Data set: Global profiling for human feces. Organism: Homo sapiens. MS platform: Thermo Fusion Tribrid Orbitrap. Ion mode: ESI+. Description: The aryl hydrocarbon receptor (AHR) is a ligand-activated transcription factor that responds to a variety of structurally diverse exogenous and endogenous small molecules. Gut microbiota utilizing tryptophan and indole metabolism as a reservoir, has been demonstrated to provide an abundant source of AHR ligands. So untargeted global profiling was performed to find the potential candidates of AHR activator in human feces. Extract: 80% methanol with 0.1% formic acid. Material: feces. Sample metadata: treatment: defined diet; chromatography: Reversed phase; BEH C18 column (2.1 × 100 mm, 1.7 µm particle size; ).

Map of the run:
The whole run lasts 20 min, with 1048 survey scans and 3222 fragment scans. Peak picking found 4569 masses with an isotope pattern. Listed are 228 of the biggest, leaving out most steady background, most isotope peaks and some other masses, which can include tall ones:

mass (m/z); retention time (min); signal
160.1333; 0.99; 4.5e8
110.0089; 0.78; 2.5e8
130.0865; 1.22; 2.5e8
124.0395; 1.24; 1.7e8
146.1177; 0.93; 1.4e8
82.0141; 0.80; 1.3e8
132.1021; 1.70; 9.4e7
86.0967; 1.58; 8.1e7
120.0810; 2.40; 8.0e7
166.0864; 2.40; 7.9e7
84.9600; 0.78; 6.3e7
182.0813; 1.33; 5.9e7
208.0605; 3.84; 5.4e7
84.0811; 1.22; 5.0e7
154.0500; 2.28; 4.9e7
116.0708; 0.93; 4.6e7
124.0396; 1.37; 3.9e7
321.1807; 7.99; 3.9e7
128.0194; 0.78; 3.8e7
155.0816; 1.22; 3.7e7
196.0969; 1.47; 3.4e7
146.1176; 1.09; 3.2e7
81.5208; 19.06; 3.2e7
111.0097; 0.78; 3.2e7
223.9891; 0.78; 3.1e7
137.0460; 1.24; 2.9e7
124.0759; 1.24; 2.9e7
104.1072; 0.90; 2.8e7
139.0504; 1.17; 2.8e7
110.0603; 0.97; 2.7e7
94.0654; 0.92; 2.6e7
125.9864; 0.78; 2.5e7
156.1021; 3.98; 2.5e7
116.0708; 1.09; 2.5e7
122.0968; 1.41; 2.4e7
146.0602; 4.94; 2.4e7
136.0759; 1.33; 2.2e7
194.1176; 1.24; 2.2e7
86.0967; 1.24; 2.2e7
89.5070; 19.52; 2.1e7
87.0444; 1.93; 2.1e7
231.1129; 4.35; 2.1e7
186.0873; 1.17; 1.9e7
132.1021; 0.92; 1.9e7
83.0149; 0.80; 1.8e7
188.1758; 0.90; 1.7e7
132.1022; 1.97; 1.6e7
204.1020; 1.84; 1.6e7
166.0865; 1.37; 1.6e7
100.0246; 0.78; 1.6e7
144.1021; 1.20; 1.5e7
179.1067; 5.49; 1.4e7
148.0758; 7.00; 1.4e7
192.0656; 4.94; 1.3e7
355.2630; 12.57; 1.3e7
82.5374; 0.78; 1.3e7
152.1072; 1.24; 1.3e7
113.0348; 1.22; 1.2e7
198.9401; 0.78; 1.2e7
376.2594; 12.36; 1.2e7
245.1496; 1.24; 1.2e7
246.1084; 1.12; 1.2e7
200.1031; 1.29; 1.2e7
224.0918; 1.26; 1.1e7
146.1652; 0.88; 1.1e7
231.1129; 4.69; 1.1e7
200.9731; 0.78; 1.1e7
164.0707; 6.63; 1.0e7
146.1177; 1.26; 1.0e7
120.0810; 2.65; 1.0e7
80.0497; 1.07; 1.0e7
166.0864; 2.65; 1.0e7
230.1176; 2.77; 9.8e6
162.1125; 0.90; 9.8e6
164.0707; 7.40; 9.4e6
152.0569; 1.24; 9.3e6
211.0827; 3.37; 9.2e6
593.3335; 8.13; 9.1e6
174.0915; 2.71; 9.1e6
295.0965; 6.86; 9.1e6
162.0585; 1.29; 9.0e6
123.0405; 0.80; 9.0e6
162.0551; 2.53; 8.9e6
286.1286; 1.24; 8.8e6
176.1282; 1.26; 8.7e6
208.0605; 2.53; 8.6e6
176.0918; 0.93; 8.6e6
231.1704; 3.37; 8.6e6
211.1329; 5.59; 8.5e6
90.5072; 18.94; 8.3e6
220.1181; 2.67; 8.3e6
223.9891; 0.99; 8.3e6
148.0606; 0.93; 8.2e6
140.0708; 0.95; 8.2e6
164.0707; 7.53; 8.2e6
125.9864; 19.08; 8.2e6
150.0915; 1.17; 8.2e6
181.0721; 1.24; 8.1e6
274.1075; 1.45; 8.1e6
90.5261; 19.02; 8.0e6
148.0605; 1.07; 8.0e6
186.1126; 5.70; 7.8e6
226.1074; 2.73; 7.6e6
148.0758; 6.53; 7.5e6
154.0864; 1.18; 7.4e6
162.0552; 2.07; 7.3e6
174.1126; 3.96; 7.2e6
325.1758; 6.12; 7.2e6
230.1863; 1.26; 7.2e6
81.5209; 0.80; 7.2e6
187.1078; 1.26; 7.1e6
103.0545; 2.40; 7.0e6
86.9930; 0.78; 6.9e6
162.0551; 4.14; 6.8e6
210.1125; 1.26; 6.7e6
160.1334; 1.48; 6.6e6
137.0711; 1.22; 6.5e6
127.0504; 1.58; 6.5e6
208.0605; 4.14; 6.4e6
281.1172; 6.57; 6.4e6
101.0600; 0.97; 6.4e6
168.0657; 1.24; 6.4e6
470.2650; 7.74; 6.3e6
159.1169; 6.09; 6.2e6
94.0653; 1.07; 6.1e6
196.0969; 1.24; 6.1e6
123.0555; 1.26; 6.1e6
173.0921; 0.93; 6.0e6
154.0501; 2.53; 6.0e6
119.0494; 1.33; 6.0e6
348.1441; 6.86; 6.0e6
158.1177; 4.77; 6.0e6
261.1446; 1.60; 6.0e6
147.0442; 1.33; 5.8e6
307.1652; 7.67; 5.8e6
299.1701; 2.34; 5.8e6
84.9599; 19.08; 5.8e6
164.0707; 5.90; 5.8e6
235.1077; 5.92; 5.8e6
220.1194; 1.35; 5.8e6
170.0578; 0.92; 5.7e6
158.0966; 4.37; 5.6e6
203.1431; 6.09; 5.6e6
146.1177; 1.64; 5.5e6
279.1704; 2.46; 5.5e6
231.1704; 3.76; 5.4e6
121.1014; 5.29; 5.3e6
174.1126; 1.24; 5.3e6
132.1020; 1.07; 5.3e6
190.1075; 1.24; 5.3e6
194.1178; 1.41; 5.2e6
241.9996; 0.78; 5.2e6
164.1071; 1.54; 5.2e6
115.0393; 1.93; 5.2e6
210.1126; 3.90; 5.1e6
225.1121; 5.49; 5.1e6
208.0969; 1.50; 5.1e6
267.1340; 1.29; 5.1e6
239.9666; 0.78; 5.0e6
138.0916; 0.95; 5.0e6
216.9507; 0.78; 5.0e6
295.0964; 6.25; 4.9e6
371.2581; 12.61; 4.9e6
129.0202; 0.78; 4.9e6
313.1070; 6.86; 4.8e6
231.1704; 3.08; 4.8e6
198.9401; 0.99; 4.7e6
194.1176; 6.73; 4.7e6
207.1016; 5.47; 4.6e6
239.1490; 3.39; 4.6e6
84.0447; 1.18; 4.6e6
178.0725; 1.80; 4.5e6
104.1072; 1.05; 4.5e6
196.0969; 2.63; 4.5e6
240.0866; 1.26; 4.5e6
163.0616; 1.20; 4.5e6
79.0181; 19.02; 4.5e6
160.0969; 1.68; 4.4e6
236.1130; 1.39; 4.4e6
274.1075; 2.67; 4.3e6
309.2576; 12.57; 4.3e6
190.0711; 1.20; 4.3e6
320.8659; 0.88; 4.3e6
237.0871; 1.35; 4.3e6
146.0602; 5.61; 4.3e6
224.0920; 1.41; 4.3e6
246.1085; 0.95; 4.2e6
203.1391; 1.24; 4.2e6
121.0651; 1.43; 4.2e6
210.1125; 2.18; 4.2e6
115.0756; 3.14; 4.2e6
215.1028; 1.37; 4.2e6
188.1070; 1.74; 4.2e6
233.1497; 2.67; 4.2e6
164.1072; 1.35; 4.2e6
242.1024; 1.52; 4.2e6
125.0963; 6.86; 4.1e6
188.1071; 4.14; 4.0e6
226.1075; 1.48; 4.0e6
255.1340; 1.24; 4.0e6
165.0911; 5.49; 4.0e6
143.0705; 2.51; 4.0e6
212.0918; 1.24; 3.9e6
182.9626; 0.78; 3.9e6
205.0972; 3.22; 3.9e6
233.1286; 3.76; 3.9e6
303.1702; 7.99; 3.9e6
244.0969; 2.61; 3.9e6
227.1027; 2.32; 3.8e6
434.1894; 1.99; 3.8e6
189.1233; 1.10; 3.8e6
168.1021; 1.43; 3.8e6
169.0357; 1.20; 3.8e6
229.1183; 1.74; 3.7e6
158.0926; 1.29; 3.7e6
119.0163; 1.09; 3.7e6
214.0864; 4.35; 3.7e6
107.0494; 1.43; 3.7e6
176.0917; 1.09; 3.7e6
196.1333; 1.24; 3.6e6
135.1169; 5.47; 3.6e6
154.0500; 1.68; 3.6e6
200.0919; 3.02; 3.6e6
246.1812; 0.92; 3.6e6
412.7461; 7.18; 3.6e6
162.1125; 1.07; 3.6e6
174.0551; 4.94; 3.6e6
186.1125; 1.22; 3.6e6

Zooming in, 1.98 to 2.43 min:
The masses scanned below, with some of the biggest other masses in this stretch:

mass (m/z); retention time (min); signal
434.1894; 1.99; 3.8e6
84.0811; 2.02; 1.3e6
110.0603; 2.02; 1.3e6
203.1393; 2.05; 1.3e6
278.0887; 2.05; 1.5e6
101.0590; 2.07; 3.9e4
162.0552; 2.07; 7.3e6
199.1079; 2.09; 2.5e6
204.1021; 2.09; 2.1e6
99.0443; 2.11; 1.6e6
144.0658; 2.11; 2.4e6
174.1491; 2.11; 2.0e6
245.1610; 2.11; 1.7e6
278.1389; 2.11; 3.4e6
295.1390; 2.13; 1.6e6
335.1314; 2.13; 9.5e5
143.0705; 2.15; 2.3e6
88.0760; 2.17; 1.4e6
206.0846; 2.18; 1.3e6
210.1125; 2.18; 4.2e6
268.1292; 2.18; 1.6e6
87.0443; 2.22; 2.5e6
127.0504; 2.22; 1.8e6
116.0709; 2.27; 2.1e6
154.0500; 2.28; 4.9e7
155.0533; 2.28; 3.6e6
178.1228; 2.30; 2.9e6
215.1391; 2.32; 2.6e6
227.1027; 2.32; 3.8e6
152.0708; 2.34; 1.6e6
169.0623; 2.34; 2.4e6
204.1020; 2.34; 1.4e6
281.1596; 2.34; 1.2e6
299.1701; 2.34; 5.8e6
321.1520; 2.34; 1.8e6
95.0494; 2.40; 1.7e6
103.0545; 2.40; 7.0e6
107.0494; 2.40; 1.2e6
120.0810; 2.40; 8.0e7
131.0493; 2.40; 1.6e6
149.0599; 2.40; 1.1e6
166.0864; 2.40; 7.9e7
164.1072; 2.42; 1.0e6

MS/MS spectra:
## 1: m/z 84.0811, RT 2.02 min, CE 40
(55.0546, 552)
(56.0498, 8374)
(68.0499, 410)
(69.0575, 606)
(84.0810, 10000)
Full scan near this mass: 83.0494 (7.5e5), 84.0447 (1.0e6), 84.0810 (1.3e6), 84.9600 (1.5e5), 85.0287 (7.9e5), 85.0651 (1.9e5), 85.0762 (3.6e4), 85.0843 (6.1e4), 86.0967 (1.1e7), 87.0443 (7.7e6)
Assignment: Ion formula C5H10N+; adduct and structure open.
Peaks:
- 84.0810 C5H10N+ (precursor)
- 68.0499 C4H6N+
- 56.0498 C3H6N+
- 55.0546 C4H7+

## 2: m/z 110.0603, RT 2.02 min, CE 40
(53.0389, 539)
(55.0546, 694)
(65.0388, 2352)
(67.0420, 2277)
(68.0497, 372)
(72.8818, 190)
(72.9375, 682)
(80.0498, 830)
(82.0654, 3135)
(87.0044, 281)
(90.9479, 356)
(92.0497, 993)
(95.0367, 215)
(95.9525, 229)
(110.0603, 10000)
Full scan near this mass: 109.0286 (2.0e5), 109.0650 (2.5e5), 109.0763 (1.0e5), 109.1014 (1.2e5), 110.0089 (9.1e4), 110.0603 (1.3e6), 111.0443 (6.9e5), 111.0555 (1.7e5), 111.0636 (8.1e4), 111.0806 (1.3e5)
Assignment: Ion formula C6H8NO+; adduct and structure open.
Peaks:
- 110.0603 C6H8NO+ (precursor)
- 92.0497 C6H6N+
- 82.0654 C5H8N+
- 80.0498 C5H6N+
- 68.0497 C4H6N+
- 65.0388 C5H5+
- 55.0546 C4H7+
- 53.0389 C4H5+

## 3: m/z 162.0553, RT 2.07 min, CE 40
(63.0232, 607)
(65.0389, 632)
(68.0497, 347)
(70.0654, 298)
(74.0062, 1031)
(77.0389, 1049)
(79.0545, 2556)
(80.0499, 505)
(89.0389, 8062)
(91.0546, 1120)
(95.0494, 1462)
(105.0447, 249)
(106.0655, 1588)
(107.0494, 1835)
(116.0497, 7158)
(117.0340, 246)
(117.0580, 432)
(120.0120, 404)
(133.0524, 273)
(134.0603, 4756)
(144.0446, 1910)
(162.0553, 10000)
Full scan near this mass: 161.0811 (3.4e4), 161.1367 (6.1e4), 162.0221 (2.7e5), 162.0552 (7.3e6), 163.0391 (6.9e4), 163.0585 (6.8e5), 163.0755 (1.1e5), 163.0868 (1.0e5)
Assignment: C9H8NO2+; most likely C9H7NO2 as [M+H]+. No structure assigned.
Peaks:
- 162.0553 C9H8NO2+ (precursor)
- 144.0446 C9H6NO+
- 134.0603 C8H8NO+
- 116.0497 C8H6N+
- 107.0494 C7H7O+
- 106.0655 C7H8N+
- 95.0494 C6H7O+
- 91.0546 C7H7+
- 89.0389 C7H5+
- 80.0499 C5H6N+
- 79.0545 C6H7+
- 77.0389 C6H5+
- 65.0389 C5H5+
- 63.0232 C5H3+

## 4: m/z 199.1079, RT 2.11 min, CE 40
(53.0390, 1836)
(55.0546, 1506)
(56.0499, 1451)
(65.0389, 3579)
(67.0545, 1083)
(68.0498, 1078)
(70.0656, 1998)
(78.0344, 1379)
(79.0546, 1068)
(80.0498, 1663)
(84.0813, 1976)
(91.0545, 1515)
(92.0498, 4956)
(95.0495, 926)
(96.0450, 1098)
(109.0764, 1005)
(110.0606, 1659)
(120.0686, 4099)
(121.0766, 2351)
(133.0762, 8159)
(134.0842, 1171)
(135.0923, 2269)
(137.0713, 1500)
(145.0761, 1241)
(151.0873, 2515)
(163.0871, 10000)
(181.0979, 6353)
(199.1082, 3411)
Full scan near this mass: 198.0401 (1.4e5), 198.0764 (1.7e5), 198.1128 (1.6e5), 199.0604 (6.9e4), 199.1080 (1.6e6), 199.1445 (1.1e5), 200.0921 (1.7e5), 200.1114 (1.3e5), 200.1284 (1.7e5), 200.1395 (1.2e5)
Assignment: C9H15N2O3+; most likely C9H14N2O3 as [M+H]+. No structure assigned.
Peaks:
- 199.1082 C9H15N2O3+ (precursor)
- 181.0979 C9H13N2O2+
- 163.0871 C9H11N2O+
- 151.0873 C8H11N2O+
- 145.0761 C9H9N2+
- 137.0713 C7H9N2O+
- 135.0923 C8H11N2+
- 134.0842 C8H10N2+•
- 133.0762 C8H9N2+
- 121.0766 C7H9N2+
- 120.0686 C7H8N2+•
- 110.0606 C6H8NO+
- 109.0764 C6H9N2+
- 96.0450 C5H6NO+
- 95.0495 C6H7O+
- 92.0498 C6H6N+
- 91.0545 C7H7+
- 84.0813 C5H10N+
- 80.0498 C5H6N+
- 79.0546 C6H7+
- 78.0344 C5H4N+
- 70.0656 C4H8N+
- 68.0498 C4H6N+
- 67.0545 C5H7+
- 65.0389 C5H5+
- 56.0499 C3H6N+
- 55.0546 C4H7+
- 53.0390 C4H5+
Chance of each structure for C9H14N2O3 [M+H]+:
- 0.26 2-Methyl-3-(2',3',4'-trihydroxybutyl)pyrazine, Cc1nccnc1CC(O)C(O)CO
- 0.08 OCCc1cnc(CCO)c(CO)n1 (in silico)
- 0.66 other

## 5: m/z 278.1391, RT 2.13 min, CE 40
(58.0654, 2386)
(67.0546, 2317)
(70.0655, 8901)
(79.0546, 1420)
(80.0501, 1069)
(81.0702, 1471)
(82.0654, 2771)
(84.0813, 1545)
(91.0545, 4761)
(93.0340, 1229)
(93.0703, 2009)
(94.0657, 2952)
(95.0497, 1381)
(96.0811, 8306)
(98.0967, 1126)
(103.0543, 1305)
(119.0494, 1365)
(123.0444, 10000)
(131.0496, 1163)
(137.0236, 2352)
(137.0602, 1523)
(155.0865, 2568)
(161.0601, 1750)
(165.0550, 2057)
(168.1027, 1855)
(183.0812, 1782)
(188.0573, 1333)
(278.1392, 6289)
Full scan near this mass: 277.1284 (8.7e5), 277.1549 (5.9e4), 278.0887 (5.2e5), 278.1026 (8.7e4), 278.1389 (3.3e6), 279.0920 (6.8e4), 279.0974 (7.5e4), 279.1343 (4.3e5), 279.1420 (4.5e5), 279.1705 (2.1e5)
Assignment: Ion formula C15H20NO4+; adduct and structure open.
Peaks:
- 278.1392 C15H20NO4+ (precursor)
- 183.0812 C13H11O+
- 168.1027 C9H14NO2+
- 165.0550 C9H9O3+
- 161.0601 C10H9O2+
- 155.0865 C12H11+
- 137.0602 C8H9O2+
- 137.0236 C7H5O3+
- 131.0496 C9H7O+
- 123.0444 C7H7O2+
- 119.0494 C8H7O+
- 103.0543 C8H7+
- 98.0967 C6H12N+
- 96.0811 C6H10N+
- 95.0497 C6H7O+
- 94.0657 C6H8N+
- 93.0703 C7H9+
- 93.0340 C6H5O+
- 91.0545 C7H7+
- 84.0813 C5H10N+
- 82.0654 C5H8N+
- 81.0702 C6H9+
- 80.0501 C5H6N+
- 79.0546 C6H7+
- 70.0655 C4H8N+
- 67.0546 C5H7+
- 58.0654 C3H8N+

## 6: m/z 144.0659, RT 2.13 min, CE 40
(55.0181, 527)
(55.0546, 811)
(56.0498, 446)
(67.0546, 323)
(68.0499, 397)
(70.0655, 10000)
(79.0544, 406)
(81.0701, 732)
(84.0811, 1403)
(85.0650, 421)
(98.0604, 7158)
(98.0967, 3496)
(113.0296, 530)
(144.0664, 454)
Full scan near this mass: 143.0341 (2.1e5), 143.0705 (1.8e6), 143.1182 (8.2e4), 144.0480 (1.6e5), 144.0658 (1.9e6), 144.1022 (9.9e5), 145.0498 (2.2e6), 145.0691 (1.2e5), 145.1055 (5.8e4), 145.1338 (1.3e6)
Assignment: Ion formula C6H10NO3+; adduct and structure open.
Peaks:
- 144.0664 C6H10NO3+ (precursor)
- 98.0604 C5H8NO+
- 85.0650 C5H9O+
- 70.0655 C4H8N+
- 56.0498 C3H6N+
- 55.0546 C4H7+
- 55.0181 C3H3O+

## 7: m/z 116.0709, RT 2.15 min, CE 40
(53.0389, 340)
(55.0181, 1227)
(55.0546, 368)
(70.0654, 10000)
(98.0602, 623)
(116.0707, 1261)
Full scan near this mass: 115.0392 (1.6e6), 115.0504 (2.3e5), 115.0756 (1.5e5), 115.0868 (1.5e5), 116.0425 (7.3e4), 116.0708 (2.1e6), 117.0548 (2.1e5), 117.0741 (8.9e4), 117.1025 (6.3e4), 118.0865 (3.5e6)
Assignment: Level 3: related to the [M+H]+ ion of 5-aminolevulinic acid, NCC(=O)CCC(=O)O, with -O (-15.9949 Da). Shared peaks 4, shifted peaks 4. So [M+H]+ of C5H9NO2. Most simply one oxygen fewer (a deoxy form), position undetermined. The link is tentative.
Peaks:
- 116.0707 C5H10NO2+ (precursor)
- 98.0602 C5H8NO+
- 70.0654 C4H8N+
- 55.0546 C4H7+
- 55.0181 C3H3O+
- 53.0389 C4H5+

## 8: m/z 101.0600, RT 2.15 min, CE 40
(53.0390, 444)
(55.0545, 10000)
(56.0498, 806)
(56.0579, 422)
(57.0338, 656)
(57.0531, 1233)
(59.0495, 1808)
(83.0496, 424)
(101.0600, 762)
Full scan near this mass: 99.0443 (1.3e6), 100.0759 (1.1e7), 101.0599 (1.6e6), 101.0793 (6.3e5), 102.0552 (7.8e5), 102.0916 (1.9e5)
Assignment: Ion formula C5H9O2+; adduct and structure open.
Peaks:
- 101.0600 C5H9O2+ (precursor)
- 83.0496 C5H7O+
- 59.0495 C3H7O+
- 57.0338 C3H5O+
- 55.0545 C4H7+
- 53.0390 C4H5+

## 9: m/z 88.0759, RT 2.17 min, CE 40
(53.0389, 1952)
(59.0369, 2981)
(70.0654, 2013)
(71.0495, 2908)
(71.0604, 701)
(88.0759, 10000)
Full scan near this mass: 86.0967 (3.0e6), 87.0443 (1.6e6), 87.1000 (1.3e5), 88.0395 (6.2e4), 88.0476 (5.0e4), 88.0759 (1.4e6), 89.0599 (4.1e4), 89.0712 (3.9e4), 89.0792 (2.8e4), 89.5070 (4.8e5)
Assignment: C4H10NO+; most likely C4H9NO as [M+H]+. No structure assigned.
Peaks:
- 88.0759 C4H10NO+ (precursor)
- 71.0495 C4H7O+
- 70.0654 C4H8N+
- 53.0389 C4H5+
Chance of each structure for C4H9NO [M+H]+:
- 0.43 Butyramide, CCCC(N)=O
- 0.57 other

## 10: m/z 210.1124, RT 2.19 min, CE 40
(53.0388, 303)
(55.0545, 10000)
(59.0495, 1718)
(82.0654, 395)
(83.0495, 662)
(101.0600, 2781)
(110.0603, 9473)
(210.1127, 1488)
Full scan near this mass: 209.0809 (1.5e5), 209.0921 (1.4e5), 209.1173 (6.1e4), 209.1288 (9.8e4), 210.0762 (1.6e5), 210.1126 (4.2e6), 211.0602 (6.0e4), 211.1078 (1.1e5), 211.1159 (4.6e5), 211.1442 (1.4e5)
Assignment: Ion formula C11H16NO3+; adduct and structure open.
Peaks:
- 210.1127 C11H16NO3+ (precursor)
- 110.0603 C6H8NO+
- 101.0600 C5H9O2+
- 83.0495 C5H7O+
- 59.0495 C3H7O+
- 55.0545 C4H7+
Chance of each structure for C11H15NO3 [M+H]+:
- 0.06 5-(4-methyl-2-oxo-1-pyridinyl)pentanoic acid, Cc1ccn(CCCCC(=O)O)c(=O)c1
- 0.04 5-(3-methyl-2-oxo-1-pyridinyl)pentanoic acid, Cc1cccn(CCCCC(=O)O)c1=O
- 0.90 other

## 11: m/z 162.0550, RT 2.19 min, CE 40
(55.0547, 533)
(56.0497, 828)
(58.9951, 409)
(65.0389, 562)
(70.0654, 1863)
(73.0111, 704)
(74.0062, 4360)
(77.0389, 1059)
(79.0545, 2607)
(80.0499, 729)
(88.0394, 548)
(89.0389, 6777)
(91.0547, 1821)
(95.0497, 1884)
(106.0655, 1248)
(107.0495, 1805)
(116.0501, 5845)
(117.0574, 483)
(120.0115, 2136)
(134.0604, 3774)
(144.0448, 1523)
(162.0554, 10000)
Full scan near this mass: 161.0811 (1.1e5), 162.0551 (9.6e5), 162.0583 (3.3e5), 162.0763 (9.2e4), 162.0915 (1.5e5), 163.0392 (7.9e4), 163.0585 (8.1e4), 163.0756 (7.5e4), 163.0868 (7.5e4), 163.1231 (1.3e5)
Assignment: C9H8NO2+; most likely C9H7NO2 as [M+H]+. No structure assigned.
Peaks:
- 162.0554 C9H8NO2+ (precursor)
- 144.0448 C9H6NO+
- 134.0604 C8H8NO+
- 116.0501 C8H6N+
- 107.0495 C7H7O+
- 106.0655 C7H8N+
- 95.0497 C6H7O+
- 91.0547 C7H7+
- 89.0389 C7H5+
- 80.0499 C5H6N+
- 79.0545 C6H7+
- 77.0389 C6H5+
- 65.0389 C5H5+

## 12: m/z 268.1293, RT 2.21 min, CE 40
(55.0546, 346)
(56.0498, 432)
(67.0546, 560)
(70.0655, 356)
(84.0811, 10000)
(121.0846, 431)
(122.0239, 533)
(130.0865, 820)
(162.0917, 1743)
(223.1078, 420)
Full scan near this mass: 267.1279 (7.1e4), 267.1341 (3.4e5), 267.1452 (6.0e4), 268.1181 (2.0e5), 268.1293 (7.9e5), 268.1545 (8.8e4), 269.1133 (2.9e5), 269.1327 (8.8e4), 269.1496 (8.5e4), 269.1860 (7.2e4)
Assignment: Ion formula probably C12H18N3O4+. Class: Carboxylic acids and derivatives.
Peaks:
- 223.1078 C11H15N2O3+
- 162.0917 C10H12NO+
- 130.0865 C6H12NO2+
- 122.0239 C6H4NO2+
- 84.0811 C5H10N+
- 67.0546 C5H7+
- 56.0498 C3H6N+

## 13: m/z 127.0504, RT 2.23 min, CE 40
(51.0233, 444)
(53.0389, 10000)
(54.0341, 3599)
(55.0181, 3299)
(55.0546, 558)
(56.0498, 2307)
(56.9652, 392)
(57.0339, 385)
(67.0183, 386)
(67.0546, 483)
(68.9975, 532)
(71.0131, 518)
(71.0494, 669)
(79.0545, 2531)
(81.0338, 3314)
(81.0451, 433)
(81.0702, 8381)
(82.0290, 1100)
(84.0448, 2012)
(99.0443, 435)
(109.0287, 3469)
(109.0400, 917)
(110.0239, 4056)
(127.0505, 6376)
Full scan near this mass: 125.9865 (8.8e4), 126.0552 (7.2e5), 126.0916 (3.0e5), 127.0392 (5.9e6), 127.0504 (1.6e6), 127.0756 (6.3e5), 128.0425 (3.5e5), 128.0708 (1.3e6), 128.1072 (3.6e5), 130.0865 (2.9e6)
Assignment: Ion formula C5H7N2O2+; adduct and structure open.
Peaks:
- 127.0505 C5H7N2O2+ (precursor)
- 110.0239 C5H4NO2+
- 109.0400 C5H5N2O+
- 84.0448 C4H6NO+
- 82.0290 C4H4NO+
- 81.0451 C4H5N2+
- 71.0494 C4H7O+
- 71.0131 C3H3O2+
- 68.9975 C3HO2+
- 56.0498 C3H6N+
- 55.0546 C4H7+
- 55.0181 C3H3O+
- 54.0341 C3H4N+
- 53.0389 C4H5+
- 51.0233 C4H3+

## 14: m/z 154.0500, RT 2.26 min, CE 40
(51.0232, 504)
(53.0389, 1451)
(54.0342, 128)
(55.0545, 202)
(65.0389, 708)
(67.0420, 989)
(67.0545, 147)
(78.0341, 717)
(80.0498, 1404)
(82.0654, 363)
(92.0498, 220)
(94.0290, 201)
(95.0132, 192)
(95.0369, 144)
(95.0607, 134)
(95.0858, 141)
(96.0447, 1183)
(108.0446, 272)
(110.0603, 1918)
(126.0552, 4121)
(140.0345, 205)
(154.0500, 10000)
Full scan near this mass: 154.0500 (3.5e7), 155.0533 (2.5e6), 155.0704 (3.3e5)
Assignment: C7H7NO3, seen as [M+H]+. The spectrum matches 1-Methyl-6-oxo-1,6-dihydropyridine-3-carboxylic acid, Cn1cc(C(=O)O)ccc1=O (MSI level 2).
Peaks:
- 154.0500 C7H8NO3+ (precursor)
- 140.0345 C6H6NO3+
- 126.0552 C6H8NO2+
- 110.0603 C6H8NO+
- 108.0446 C6H6NO+
- 96.0447 C5H6NO+
- 95.0132 C5H3O2+
- 94.0290 C5H4NO+
- 92.0498 C6H6N+
- 82.0654 C5H8N+
- 80.0498 C5H6N+
- 78.0341 C5H4N+
- 65.0389 C5H5+
- 55.0545 C4H7+
- 54.0342 C3H4N+
- 53.0389 C4H5+
- 51.0232 C4H3+

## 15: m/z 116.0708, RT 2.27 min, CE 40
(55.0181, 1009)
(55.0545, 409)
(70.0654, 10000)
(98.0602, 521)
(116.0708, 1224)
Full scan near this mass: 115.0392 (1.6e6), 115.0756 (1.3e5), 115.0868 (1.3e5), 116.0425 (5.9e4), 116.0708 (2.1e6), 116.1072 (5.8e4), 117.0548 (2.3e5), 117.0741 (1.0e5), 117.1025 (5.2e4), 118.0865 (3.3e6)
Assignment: Level 3: related to the [M+H]+ ion of 5-aminolevulinic acid, NCC(=O)CCC(=O)O, with -O (-15.9949 Da). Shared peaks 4, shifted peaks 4. Formula C5H9NO2, [M+H]+. The link is tentative.
Peaks:
- 116.0708 C5H10NO2+ (precursor)
- 98.0602 C5H8NO+
- 70.0654 C4H8N+
- 55.0545 C4H7+
- 55.0181 C3H3O+

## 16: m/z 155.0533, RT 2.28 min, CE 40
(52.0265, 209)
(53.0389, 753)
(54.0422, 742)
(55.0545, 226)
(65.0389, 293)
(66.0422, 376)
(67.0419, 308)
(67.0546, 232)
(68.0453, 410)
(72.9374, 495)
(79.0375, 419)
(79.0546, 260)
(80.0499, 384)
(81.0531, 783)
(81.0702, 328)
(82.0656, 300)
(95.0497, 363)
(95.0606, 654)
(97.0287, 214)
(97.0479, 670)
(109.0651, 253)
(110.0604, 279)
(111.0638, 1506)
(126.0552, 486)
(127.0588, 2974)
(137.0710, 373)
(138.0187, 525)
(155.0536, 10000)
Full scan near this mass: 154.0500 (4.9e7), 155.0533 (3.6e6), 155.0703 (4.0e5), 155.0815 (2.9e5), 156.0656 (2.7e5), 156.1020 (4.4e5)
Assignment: Ion formula C7H8NO3+; adduct and structure open. The selected precursor is its M+1 isotope peak.

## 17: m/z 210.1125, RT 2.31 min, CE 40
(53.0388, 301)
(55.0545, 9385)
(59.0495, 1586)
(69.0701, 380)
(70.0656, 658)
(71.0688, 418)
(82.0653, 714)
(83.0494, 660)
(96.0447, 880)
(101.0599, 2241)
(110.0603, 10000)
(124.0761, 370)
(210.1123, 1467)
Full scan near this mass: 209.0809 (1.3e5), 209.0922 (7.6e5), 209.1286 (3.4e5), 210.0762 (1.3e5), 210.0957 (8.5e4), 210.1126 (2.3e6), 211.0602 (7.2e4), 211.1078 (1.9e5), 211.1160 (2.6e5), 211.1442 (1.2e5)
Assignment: Ion formula C11H16NO3+; adduct and structure open.
Peaks:
- 210.1123 C11H16NO3+ (precursor)
- 110.0603 C6H8NO+
- 101.0599 C5H9O2+
- 96.0447 C5H6NO+
- 83.0494 C5H7O+
- 82.0653 C5H8N+
- 70.0656 C4H8N+
- 59.0495 C3H7O+
- 55.0545 C4H7+
Chance of each structure for C11H15NO3 [M+H]+:
- 0.06 5-(4-methyl-2-oxo-1-pyridinyl)pentanoic acid, Cc1ccn(CCCCC(=O)O)c(=O)c1
- 0.04 5-(3-methyl-2-oxo-1-pyridinyl)pentanoic acid, Cc1cccn(CCCCC(=O)O)c1=O
- 0.90 other

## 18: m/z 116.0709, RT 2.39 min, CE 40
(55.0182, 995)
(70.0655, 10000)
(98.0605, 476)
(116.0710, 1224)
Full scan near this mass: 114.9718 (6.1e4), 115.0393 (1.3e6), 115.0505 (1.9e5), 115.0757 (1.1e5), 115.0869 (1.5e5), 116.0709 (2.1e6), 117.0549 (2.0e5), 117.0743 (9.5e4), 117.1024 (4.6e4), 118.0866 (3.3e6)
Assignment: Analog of 5-aminolevulinic acid (NCC(=O)CCC(=O)O); mass difference -15.9949, -O. (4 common, 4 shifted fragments) So [M+H]+ of C5H9NO2. Most simply one oxygen fewer (a deoxy form), position undetermined. The scaffold is a hypothesis.
Peaks:
- 116.0710 C5H10NO2+ (precursor)
- 98.0605 C5H8NO+
- 70.0655 C4H8N+
- 55.0182 C3H3O+

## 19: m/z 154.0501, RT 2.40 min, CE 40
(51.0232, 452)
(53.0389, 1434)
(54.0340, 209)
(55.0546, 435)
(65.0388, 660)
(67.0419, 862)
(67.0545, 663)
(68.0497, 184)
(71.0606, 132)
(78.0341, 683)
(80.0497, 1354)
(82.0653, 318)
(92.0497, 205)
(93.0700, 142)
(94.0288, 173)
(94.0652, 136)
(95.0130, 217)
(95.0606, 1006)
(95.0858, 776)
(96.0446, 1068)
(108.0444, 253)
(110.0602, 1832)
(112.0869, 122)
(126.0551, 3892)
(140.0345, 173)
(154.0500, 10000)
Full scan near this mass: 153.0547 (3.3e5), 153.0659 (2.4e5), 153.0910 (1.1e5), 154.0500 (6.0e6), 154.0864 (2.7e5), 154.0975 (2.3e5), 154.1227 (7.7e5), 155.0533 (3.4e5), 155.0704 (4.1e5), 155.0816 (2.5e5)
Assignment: Level 3: C7H7NO3 | [M+H]+ | 1-Methyl-6-oxo-1,6-dihydropyridine-3-carboxylic acid or isomer | c1(C(=O)O)ccc(=O)n(C)c1.
Peaks:
- 154.0500 C7H8NO3+ (precursor)
- 140.0345 C6H6NO3+
- 126.0551 C6H8NO2+
- 110.0602 C6H8NO+
- 108.0444 C6H6NO+
- 96.0446 C5H6NO+
- 95.0130 C5H3O2+
- 94.0288 C5H4NO+
- 92.0497 C6H6N+
- 82.0653 C5H8N+
- 80.0497 C5H6N+
- 78.0341 C5H4N+
- 65.0388 C5H5+
- 55.0546 C4H7+
- 54.0340 C3H4N+
- 53.0389 C4H5+
- 51.0232 C4H3+

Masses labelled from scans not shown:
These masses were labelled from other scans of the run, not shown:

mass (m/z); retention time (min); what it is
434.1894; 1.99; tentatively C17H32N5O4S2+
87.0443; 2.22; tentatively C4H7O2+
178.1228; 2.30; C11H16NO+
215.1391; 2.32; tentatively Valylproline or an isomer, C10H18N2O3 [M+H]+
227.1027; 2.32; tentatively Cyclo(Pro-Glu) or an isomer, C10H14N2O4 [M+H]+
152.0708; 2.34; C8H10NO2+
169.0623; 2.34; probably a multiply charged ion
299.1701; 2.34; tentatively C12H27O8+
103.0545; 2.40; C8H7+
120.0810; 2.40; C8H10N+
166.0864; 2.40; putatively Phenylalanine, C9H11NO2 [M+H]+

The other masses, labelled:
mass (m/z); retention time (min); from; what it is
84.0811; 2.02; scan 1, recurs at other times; C5H10N+ (perhaps background, or a peak's tail)
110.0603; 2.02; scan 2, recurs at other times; C6H8NO+ (perhaps background, or a peak's tail)
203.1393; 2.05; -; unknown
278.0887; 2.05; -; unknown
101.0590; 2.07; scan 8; C5H9O2+
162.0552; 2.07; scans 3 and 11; probably C9H7NO2 [M+H]+
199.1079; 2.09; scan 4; probably C9H14N2O3 [M+H]+
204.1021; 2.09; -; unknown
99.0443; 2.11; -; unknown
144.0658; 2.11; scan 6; C6H10NO3+
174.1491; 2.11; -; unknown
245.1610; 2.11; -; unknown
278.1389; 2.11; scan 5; C15H20NO4+
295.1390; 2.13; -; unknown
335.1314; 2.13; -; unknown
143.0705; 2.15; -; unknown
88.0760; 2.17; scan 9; probably C4H9NO [M+H]+
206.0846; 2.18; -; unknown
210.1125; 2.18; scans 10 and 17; C11H16NO3+
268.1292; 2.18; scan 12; tentatively C12H18N3O4+
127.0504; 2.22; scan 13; C5H7N2O2+
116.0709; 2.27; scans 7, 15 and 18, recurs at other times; probably C5H9NO2 [M+H]+ (perhaps background, or a peak's tail)
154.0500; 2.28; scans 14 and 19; putatively 1-Methyl-6-oxo-1,6-dihydropyridine-3-carboxylic acid, C7H7NO3 [M+H]+, though it lies in a PEG-type series
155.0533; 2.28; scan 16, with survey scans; probably an isotope peak of 154.0500
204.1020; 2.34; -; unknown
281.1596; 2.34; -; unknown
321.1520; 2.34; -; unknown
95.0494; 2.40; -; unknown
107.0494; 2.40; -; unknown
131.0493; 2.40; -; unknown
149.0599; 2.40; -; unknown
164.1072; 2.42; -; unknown